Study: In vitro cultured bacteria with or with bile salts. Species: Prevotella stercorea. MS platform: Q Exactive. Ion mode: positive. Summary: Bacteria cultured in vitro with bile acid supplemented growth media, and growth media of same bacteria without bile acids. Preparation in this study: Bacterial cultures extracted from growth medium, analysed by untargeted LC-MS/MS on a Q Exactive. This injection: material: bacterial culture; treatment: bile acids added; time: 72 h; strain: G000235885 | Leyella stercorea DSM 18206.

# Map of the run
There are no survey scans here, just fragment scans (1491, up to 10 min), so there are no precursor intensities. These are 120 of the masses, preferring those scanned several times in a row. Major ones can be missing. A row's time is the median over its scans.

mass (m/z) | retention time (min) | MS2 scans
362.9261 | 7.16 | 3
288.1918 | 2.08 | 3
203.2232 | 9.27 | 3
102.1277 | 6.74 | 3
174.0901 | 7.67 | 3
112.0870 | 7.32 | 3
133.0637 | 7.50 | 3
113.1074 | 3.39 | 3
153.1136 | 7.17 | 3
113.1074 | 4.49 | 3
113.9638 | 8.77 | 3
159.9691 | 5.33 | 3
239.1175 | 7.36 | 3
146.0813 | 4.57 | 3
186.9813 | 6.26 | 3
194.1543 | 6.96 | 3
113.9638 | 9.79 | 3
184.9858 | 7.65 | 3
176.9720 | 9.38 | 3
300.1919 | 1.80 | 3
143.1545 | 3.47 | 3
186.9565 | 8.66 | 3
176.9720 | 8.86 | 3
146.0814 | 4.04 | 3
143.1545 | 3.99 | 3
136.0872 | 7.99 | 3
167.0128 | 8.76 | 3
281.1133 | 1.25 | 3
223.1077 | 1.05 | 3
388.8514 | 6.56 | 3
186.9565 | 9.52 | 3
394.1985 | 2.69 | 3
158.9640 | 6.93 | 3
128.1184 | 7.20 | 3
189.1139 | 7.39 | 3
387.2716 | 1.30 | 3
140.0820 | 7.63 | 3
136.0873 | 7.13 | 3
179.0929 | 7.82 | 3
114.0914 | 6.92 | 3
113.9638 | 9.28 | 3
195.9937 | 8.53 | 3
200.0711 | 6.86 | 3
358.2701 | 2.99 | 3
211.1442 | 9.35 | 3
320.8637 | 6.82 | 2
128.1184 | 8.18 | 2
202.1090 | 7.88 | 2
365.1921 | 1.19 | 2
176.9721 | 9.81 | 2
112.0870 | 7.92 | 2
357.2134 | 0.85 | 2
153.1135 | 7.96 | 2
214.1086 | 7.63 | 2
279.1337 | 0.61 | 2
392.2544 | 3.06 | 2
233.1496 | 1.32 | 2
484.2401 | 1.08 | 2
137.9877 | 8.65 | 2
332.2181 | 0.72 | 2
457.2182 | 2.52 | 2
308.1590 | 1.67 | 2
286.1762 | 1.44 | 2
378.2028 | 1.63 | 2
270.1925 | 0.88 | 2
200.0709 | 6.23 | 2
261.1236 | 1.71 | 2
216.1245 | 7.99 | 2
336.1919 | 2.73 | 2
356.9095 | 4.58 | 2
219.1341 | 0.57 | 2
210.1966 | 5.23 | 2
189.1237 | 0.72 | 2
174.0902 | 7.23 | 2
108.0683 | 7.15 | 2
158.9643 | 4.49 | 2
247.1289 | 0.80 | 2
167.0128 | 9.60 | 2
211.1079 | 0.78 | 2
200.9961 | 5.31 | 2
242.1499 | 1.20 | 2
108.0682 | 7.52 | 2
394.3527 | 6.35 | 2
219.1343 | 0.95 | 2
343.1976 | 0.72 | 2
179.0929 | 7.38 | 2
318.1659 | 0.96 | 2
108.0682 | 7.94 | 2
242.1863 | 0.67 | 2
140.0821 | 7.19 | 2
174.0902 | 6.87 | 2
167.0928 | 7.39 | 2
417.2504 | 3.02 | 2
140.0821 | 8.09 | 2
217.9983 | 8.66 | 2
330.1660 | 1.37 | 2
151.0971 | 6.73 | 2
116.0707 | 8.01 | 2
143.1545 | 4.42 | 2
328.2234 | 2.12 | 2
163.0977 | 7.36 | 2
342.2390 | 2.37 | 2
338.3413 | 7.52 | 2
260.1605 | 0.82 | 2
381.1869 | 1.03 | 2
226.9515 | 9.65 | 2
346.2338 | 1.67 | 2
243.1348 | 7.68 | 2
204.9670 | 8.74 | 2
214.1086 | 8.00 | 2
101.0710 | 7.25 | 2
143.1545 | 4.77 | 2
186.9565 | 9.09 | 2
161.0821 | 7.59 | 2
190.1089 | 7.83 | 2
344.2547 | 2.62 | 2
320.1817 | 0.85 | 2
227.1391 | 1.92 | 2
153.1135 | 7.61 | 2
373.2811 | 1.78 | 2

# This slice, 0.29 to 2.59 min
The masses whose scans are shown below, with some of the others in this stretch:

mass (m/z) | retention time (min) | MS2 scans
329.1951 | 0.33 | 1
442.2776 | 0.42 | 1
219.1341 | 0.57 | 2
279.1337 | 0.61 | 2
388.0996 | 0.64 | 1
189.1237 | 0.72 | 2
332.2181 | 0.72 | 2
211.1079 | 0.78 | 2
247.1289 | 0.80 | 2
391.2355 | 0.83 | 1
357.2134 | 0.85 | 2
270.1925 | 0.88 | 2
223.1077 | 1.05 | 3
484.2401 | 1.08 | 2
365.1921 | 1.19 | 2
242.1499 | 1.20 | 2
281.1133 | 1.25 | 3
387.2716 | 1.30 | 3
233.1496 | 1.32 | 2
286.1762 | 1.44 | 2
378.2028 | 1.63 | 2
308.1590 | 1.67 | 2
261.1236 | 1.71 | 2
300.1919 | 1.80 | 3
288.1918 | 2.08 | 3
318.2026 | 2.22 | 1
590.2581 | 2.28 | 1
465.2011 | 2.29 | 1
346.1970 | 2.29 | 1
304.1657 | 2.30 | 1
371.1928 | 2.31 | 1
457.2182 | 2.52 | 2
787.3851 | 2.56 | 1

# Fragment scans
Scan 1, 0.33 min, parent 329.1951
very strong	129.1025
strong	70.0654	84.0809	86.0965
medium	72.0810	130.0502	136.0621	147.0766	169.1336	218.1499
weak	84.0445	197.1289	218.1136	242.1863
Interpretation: Low-mass fragments fit 169.1336 C9H17N2O+, 136.0621 C5H6N5+, 129.1025 C6H13N2O+, 86.0965 C5H12N+, 84.0809 C5H10N+, 84.0445 C4H6NO+, 72.0810 C4H10N+, 70.0654 C4H8N+.

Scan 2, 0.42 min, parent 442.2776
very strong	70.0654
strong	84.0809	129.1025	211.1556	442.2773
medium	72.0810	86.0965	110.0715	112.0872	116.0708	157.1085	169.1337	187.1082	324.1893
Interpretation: Candidate ion formulas, none certain: C19H36N7O5+, score 0.10. Low-mass fragments fit 169.1337 C9H17N2O+, 157.1085 C6H13N4O+, 129.1025 C6H13N2O+, 116.0708 C5H10NO2+, 112.0872 C5H10N3+, 110.0715 C5H8N3+, 86.0965 C5H12N+, 84.0809 C5H10N+, 72.0810 C4H10N+, 70.0654 C4H8N+.

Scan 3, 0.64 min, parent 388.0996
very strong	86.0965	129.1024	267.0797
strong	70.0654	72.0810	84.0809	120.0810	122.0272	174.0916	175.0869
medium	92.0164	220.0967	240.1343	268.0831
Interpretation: C15H22N3O5S2+; most likely C15H21N3O5S2 as [M+H]+. No structure assigned. Confidence 0.74.
Candidates for C15H21N3O5S2 [M+H]+, with the chance of each:
  0.09 NC(CSSCC(N)C(=O)NC(Cc1ccccc1)C(=O)O)C(=O)O (in silico)
  0.05 NC(CSSCC(NC(=O)C(N)Cc1ccccc1)C(=O)O)C(=O)O (in silico)
  0.04 NC(CSSC(C(=O)C(N)Cc1ccccc1)C(N)C(=O)O)C(=O)O
  0.82 other
Fragment ions:
  70.0654 C4H8N+
  72.0810 C4H10N+
  84.0809 C5H10N+
  86.0965 C5H12N+
  92.0164 C2H6NOS+
  120.0810 C8H10N+
  122.0272 C3H8NO2S+
  129.1024 C6H13N2O+
  174.0916 C11H12NO+
  175.0869 C10H11N2O+
  220.0967 C12H14NO3+
  240.1343 C11H18N3O3+
  267.0797 C12H15N2O3S+

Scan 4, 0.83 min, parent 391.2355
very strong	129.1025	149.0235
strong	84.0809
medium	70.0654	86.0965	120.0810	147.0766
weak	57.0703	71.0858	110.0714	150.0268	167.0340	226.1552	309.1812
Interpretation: [M+H]+ of C17H34N4O4S; a weak lead is Leu-Lys-Met, CSCCC(NC(=O)C(CCCCN)NC(=O)C(N)CC(C)C)C(=O)O or something close to it. Confidence 0.51.
Fragment ions:
  57.0703 C4H9+
  70.0654 C4H8N+
  71.0858 C5H11+
  84.0809 C5H10N+
  86.0965 C5H12N+
  110.0714 C5H8N3+
  120.0810 C8H10N+
  129.1025 C6H13N2O+
  147.0766 C5H11N2O3+
  149.0235 C8H5O3+
  167.0340 C8H7O4+
  226.1552 C11H20N3O2+

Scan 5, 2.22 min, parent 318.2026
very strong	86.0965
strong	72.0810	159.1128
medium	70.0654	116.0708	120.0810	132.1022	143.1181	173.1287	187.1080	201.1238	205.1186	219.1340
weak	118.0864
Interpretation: C14H28N3O5+; most likely C14H27N3O5 as [M+H]+. No structure assigned. Confidence 0.98. Class: Carboxylic acids and derivatives.
Fragment ions:
  70.0654 C4H8N+
  72.0810 C4H10N+
  86.0965 C5H12N+
  116.0708 C5H10NO2+
  118.0864 C5H12NO2+
  120.0810 C8H10N+
  132.1022 C6H14NO2+
  143.1181 C7H15N2O+
  159.1128 C7H15N2O2+
  173.1287 C8H17N2O2+
  187.1080 C8H15N2O3+
  201.1238 C9H17N2O3+
  205.1186 C8H17N2O4+
  219.1340 C9H19N2O4+

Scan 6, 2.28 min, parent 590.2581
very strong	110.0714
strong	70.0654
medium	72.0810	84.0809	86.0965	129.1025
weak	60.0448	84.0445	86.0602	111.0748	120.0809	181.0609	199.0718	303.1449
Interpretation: The ion is C26H36N7O9+. Confidence 0.97.
Fragment ions:
  60.0448 C2H6NO+
  70.0654 C4H8N+
  72.0810 C4H10N+
  84.0445 C4H6NO+
  84.0809 C5H10N+
  86.0602 C4H8NO+
  86.0965 C5H12N+
  110.0714 C5H8N3+
  120.0809 C8H10N+
  129.1025 C6H13N2O+
  181.0609 C8H9N2O3+
  199.0718 C8H11N2O4+

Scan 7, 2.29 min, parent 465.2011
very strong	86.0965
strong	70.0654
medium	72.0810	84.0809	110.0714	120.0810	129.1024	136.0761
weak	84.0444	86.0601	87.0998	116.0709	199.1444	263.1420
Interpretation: C18H33N4O8S+; most likely C18H32N4O8S as [M+H]+. No structure assigned. Confidence 0.92.
Fragment ions:
  70.0654 C4H8N+
  72.0810 C4H10N+
  84.0444 C4H6NO+
  84.0809 C5H10N+
  86.0601 C4H8NO+
  86.0965 C5H12N+
  110.0714 C5H8N3+
  116.0709 C5H10NO2+
  120.0810 C8H10N+
  129.1024 C6H13N2O+
  136.0761 C8H10NO+
  199.1444 C10H19N2O2+
  263.1420 C11H23N2O3S+

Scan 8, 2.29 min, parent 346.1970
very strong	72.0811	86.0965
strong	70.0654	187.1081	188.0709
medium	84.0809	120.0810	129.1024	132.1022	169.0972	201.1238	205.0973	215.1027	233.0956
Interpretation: Tentative composition C15H28N3O6+. Confidence 0.67.
Candidates for C15H27N3O6 [M+H]+, with the chance of each:
  0.08 Val-Asp-Leu, CC(C)CC(NC(=O)C(CC(=O)O)NC(=O)C(N)C(C)C)C(=O)O
  0.06 Asp-Val-Ile, CCC(C)C(NC(=O)C(NC(=O)C(N)CC(=O)O)C(C)C)C(=O)O
  0.05 Leu-Asp-Val, CC(C)CC(N)C(=O)NC(CC(=O)O)C(=O)NC(C(=O)O)C(C)C
  0.04 Val-Leu-Asp, CC(C)CC(NC(=O)C(N)C(C)C)C(=O)NC(CC(=O)O)C(=O)O
  0.77 other
Fragment ions:
  70.0654 C4H8N+
  72.0811 C4H10N+
  84.0809 C5H10N+
  86.0965 C5H12N+
  120.0810 C8H10N+
  129.1024 C6H13N2O+
  132.1022 C6H14NO2+
  169.0972 C8H13N2O2+
  187.1081 C8H15N2O3+
  188.0709 C11H10NO2+
  201.1238 C9H17N2O3+
  215.1027 C9H15N2O4+

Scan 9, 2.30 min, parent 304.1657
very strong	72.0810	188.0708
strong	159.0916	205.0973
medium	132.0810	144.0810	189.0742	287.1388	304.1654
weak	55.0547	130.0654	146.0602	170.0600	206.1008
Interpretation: Neutral formula C16H21N3O3 ([M+H]+); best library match Val-trp, SMILES C(=O)(O)C(Cc1c[nH]c2ccccc12)NC(=O)C(N)C(C)C.
Fragment ions:
  55.0547 C4H7+
  72.0810 C4H10N+ valine immonium
  130.0654 C9H8N+ indolylmethyl (quinolinium)
  132.0810 C9H10N+ from *Cc1c[nH]c2ccccc12
  144.0810 C10H10N+
  146.0602 C9H8NO+
  159.0916 C10H11N2+ tryptophan immonium
  170.0600 C11H8NO+
  188.0708 C11H10NO2+ from *C(Cc1c[nH]c2ccccc12)C(=O)O
  205.0973 C11H13N2O2+ from *NC(Cc1c[nH]c2ccccc12)C(=O)O
  287.1388 C16H19N2O3+
  304.1654 precursor

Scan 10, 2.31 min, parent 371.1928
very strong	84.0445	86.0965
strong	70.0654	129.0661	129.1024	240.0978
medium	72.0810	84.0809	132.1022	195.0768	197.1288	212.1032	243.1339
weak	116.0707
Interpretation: C16H27N4O6+; most likely C16H26N4O6 as [M+H]+. No structure assigned. Confidence 0.92.
Fragment ions:
  70.0654 C4H8N+
  72.0810 C4H10N+
  84.0445 C4H6NO+
  84.0809 C5H10N+
  86.0965 C5H12N+
  116.0707 C5H10NO2+
  129.0661 C5H9N2O2+
  129.1024 C6H13N2O+
  132.1022 C6H14NO2+
  195.0768 C9H11N2O3+
  197.1288 C10H17N2O2+
  212.1032 C9H14N3O3+
  240.0978 C10H14N3O4+
  243.1339 C11H19N2O4+

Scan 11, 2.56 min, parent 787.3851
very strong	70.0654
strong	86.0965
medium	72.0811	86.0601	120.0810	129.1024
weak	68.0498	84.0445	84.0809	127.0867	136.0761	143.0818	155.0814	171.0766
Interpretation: Tentative composition C33H55N8O14+. Confidence 0.76.
Fragment ions:
  68.0498 C4H6N+
  70.0654 C4H8N+
  72.0811 C4H10N+
  84.0445 C4H6NO+
  84.0809 C5H10N+
  86.0601 C4H8NO+
  86.0965 C5H12N+
  120.0810 C8H10N+
  127.0867 C6H11N2O+
  129.1024 C6H13N2O+
  136.0761 C8H10NO+
  143.0818 C6H11N2O2+
  155.0814 C7H11N2O2+
  171.0766 C7H11N2O3+

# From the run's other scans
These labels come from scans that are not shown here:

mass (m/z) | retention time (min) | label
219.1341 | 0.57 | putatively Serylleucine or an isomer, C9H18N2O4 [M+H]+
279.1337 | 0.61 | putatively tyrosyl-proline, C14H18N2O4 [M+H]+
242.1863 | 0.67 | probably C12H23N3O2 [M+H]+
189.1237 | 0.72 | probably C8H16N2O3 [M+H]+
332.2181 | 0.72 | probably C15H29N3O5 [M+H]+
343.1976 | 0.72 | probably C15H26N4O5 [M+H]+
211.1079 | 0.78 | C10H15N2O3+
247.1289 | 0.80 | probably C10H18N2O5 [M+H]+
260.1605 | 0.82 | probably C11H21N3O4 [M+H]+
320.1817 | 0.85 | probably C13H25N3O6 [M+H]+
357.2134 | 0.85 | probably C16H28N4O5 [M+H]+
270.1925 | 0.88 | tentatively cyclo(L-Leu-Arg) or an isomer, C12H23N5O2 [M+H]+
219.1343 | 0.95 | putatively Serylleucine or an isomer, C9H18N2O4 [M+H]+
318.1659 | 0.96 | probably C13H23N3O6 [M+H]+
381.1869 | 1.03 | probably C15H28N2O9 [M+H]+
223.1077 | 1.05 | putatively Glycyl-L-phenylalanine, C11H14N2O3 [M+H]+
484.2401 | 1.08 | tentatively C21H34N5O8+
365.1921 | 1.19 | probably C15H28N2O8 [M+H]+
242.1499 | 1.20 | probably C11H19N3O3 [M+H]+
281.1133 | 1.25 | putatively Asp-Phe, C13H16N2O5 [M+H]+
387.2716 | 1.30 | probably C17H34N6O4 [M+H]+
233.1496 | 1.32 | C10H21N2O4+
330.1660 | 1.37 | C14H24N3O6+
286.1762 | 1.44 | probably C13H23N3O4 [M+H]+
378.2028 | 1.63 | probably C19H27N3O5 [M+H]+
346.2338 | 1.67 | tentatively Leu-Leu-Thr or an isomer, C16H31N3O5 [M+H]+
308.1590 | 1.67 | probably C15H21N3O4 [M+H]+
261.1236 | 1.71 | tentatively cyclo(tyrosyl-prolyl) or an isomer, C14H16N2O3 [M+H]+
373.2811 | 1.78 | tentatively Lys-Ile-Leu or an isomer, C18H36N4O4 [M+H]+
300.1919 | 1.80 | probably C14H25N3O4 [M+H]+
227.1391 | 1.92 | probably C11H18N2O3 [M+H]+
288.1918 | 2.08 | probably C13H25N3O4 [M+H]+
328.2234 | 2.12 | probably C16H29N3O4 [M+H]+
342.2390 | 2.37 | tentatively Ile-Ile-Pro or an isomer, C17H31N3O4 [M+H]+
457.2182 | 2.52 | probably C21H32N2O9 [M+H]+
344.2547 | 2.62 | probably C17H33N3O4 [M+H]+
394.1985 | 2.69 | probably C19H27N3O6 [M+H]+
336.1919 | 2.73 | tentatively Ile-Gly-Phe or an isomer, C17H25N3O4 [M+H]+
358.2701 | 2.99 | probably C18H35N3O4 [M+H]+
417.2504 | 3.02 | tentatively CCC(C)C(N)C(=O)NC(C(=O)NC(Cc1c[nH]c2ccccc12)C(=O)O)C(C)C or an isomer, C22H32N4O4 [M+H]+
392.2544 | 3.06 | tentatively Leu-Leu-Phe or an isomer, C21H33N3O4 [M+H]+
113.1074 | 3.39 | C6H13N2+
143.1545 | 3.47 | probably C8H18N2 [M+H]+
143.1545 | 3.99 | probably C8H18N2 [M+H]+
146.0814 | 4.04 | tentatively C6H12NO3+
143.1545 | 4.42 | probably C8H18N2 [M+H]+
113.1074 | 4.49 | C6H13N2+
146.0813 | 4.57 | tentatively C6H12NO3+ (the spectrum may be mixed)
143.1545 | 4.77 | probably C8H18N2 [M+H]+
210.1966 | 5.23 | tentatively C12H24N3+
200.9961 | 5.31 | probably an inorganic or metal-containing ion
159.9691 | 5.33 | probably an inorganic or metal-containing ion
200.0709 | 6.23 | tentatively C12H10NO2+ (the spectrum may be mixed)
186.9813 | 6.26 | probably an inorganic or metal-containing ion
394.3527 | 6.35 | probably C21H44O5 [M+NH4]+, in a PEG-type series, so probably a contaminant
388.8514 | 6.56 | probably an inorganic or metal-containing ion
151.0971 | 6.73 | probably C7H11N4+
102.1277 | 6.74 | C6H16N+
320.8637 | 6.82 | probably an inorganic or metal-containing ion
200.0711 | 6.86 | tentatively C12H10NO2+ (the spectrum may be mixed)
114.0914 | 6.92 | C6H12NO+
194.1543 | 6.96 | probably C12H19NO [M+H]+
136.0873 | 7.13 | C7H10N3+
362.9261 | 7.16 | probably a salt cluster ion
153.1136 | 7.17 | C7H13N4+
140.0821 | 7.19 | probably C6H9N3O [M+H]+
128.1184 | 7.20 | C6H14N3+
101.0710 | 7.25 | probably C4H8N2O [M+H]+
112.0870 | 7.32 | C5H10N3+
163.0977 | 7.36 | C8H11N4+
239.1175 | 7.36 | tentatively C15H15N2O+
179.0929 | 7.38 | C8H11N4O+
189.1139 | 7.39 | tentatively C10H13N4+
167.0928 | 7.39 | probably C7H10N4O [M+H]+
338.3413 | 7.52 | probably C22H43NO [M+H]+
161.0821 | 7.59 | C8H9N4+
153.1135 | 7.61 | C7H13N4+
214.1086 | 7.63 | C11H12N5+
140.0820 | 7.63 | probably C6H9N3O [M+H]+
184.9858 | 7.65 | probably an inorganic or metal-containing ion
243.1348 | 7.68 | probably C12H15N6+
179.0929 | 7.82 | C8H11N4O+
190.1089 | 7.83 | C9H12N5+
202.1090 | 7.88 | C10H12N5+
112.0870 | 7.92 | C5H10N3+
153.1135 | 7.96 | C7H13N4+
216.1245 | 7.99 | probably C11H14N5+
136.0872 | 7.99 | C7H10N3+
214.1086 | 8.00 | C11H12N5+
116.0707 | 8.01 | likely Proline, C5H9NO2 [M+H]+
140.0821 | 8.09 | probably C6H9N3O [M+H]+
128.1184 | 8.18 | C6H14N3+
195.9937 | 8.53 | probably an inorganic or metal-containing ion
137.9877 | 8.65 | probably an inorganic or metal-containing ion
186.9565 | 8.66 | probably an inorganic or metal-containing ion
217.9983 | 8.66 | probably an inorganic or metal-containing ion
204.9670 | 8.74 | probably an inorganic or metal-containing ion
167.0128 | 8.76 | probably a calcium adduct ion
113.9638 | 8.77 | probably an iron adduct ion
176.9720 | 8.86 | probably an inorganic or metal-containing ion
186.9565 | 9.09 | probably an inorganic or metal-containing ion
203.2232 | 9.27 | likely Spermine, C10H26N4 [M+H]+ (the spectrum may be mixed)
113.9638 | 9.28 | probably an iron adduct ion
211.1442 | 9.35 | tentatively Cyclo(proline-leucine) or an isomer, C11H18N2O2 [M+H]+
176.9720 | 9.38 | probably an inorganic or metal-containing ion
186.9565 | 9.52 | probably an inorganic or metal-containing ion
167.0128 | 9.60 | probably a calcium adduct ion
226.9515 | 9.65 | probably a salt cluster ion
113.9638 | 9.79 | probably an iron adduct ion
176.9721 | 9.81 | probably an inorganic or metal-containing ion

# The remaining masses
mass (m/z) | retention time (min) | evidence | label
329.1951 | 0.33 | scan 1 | no label
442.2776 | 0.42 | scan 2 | no label
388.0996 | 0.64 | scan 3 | probably C15H21N3O5S2 [M+H]+
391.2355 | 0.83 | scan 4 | tentatively Leu-Lys-Met or an isomer, C17H34N4O4S [M+H]+
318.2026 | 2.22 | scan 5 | probably C14H27N3O5 [M+H]+
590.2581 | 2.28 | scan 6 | C26H36N7O9+
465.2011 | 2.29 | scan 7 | probably C18H32N4O8S [M+H]+
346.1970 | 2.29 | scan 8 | tentatively C15H28N3O6+
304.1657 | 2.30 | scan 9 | putatively Val-trp, C16H21N3O3 [M+H]+
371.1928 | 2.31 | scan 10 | probably C16H26N4O6 [M+H]+
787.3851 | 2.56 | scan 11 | tentatively C33H55N8O14+
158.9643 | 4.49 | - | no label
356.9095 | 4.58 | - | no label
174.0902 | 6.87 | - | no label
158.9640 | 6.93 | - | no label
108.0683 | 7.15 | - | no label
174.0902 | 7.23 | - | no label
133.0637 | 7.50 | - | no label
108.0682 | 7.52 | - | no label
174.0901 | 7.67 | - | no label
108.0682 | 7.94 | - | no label